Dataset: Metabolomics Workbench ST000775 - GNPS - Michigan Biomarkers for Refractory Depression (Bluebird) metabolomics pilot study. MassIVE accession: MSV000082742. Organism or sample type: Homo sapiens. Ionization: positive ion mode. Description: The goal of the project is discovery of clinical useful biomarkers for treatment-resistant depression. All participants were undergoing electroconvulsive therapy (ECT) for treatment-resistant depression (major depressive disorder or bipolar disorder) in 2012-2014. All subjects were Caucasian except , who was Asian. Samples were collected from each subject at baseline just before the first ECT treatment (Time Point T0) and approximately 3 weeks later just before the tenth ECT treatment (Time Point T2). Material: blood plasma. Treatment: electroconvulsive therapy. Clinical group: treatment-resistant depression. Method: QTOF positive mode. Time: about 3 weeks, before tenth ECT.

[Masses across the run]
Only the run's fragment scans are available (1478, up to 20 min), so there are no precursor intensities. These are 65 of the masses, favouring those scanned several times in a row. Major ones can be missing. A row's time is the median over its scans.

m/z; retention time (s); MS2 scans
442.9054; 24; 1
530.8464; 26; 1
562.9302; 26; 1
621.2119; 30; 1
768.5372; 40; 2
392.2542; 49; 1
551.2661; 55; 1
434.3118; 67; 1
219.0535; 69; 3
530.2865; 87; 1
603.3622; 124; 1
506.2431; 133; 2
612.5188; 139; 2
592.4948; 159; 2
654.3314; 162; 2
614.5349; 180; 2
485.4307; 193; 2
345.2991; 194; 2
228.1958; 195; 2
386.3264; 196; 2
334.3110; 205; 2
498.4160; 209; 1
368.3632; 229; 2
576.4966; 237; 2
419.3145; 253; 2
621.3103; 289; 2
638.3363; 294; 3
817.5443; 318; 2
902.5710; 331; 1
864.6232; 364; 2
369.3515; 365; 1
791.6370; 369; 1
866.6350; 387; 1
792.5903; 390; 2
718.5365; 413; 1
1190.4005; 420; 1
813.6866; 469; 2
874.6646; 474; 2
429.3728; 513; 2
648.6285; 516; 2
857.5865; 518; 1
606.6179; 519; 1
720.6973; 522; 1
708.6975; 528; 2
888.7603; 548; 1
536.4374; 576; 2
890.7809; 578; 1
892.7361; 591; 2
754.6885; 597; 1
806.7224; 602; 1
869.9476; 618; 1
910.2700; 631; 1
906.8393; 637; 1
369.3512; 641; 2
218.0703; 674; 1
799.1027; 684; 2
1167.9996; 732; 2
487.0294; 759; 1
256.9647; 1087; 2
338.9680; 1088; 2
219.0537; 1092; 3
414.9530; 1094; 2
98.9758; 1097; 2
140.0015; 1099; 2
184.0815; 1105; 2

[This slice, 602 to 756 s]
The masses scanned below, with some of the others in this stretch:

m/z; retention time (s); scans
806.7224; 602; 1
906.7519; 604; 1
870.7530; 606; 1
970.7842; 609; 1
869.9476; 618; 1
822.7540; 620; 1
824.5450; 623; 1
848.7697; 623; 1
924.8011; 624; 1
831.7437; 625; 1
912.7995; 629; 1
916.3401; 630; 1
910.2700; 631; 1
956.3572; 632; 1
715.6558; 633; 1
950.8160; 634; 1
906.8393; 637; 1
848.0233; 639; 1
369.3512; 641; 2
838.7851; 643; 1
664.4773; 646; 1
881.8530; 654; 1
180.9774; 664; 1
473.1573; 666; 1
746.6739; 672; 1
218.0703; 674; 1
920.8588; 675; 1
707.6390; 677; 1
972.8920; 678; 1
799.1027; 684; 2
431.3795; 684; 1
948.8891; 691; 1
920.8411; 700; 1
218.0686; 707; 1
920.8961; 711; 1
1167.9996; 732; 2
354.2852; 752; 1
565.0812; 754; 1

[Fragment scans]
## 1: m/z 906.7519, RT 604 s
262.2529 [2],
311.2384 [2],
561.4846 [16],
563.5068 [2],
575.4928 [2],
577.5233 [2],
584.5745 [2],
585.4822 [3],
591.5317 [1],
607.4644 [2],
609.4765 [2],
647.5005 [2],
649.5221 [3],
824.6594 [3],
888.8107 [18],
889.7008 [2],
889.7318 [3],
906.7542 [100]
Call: Lipid: TG 55:8 (C58H96O6, [M+NH4]+).
Annotated peaks:
  262.2529: C18H32N+
  311.2384: C22H31O+
  563.5068: C36H67O4+
  591.5317: C38H71O4+
  609.4765: C39H63NO4+•
  647.5005: C43H67O4+
  649.5221: C43H69O4+
  889.7318: C58H97O6+
  906.7542: C58H100NO6+ (precursor)

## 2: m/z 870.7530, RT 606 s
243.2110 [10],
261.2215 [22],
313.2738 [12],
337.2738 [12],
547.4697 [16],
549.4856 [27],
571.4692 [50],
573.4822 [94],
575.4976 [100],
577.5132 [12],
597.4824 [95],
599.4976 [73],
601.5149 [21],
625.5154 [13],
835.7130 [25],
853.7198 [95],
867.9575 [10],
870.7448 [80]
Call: The ion is best explained as C55H100NO6+.
Annotated peaks:
  243.2110: C18H27+
  261.2215: C18H29O+
  313.2738: C19H37O3+
  337.2738: C21H37O3+
  547.4697: C35H63O4+
  549.4856: C35H65O4+
  571.4692: C37H63O4+
  835.7130: C55H95O5+

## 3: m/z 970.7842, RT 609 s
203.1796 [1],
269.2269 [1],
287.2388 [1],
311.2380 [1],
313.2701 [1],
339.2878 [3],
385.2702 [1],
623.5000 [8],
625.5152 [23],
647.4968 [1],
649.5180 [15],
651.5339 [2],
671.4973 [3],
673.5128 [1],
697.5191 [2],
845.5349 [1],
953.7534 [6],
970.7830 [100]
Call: Composition C63H104NO6+; not identified further.

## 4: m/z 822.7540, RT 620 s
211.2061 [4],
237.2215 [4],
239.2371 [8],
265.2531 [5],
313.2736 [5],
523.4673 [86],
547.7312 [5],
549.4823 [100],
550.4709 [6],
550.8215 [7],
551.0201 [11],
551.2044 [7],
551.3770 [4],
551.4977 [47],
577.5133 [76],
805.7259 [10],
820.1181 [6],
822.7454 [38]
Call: Ion formula probably C51H100NO6+. The call may need more than this one scan.

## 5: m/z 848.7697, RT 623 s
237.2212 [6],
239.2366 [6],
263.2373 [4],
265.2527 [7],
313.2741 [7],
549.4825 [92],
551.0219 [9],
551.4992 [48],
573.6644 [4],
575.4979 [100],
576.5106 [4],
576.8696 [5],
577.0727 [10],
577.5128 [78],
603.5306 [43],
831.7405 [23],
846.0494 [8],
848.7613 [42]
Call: triacylglycerol; TG 50:2; C53H98O6; [M+NH4]+. Only the total of carbons and double bonds is known.
Annotated peaks:
  237.2212: C16H29O+
  239.2366: C16H31O+
  263.2373: C18H31O+
  265.2527: C18H33O+
  313.2741: C19H37O3+
  831.7405: C53H99O6+

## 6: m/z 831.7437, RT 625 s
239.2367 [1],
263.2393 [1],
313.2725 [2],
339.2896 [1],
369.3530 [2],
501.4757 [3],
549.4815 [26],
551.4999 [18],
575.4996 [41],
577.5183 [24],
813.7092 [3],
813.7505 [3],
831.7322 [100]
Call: Appears at about the same time as scan 5, and together they fit one molecule, C53H98O6, as [M+NH4]+ there and [M+H]+ here. So this ion is probably C53H99O6+.

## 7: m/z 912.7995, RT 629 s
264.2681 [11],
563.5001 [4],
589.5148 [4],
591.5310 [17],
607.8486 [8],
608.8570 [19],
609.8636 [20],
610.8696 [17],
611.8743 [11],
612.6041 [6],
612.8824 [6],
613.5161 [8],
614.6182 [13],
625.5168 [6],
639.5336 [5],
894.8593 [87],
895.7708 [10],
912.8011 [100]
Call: Ion formula probably C58H106NO6+. A better scan would help confirm this.

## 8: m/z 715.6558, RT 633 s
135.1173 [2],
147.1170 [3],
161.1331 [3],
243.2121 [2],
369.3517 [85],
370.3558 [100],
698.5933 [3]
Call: Candidate ion formulas, none certain: C42H87N2O6+ 0.39.

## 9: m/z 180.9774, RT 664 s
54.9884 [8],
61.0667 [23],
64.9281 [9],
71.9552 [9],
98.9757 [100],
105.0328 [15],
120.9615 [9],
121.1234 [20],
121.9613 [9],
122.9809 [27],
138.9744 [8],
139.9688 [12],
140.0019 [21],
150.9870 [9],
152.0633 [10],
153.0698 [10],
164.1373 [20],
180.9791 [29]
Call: Reads as inorganic or metal-containing ion. Confidence 0.80.

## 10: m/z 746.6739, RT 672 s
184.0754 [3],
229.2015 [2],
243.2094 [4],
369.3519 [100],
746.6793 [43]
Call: Likely the lipid CE 24:4 (C51H84O2, [M+NH4]+). Confidence 0.74.
Annotated peaks:
  369.3519: C27H45+
  746.6793: C51H88NO2+ (precursor)

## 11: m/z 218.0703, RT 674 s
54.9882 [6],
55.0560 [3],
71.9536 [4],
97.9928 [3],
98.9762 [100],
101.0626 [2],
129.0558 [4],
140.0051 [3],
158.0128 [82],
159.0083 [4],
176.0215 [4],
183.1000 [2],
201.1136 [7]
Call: Reads as calcium adduct ion (CaC7H16NO4+). Confidence 0.62.

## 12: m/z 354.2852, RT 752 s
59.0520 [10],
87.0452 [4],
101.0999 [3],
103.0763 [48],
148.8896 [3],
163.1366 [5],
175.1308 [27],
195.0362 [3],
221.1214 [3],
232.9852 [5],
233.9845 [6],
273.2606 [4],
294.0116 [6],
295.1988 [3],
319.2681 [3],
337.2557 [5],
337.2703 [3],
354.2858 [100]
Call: By mass alone: 103.0763 C5H11O2+, 87.0452 C4H7O2+.

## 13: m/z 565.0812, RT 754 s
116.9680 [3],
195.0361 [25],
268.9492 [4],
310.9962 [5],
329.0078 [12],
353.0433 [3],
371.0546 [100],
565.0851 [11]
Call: Candidate ion formulas, none certain: C27H22N2O8PS+ 0.10.

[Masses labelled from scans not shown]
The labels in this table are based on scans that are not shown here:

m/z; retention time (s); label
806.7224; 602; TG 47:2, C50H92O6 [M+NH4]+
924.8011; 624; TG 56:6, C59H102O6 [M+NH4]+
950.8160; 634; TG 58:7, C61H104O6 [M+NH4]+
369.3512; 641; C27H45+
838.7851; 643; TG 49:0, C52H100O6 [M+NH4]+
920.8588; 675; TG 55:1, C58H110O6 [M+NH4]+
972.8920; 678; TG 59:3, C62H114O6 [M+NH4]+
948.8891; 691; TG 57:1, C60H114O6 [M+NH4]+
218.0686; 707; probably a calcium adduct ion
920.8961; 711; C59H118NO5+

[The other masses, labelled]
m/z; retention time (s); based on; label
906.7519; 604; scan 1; TG 55:8, C58H96O6 [M+NH4]+
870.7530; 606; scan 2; C55H100NO6+
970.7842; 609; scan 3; probably C63H104NO6+
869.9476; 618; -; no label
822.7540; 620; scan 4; tentatively C51H100NO6+
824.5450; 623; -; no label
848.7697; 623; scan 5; TG 50:2, C53H98O6 [M+NH4]+
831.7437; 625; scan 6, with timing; probably [M+H]+ of the molecule that gives 848.7697 (TG 50:2)
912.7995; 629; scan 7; tentatively C58H106NO6+
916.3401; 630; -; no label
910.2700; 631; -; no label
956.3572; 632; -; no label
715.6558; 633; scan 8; no label
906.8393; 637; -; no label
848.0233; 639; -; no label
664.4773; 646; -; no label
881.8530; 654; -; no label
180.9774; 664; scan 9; probably an inorganic or metal-containing ion
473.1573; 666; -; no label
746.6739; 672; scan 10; likely CE 24:4, C51H84O2 [M+NH4]+
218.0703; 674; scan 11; probably a calcium adduct ion
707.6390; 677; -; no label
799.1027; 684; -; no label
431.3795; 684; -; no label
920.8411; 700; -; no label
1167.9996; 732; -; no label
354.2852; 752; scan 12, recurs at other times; no label (perhaps background, or a peak's tail)
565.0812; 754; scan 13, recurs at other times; no label (perhaps background, or a peak's tail)

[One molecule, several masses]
- At 623 s, 2 masses probably come from one molecule, TG 50:2 (C53H98O6): 848.7697 [M+NH4]+ and 831.7437 [M+H]+.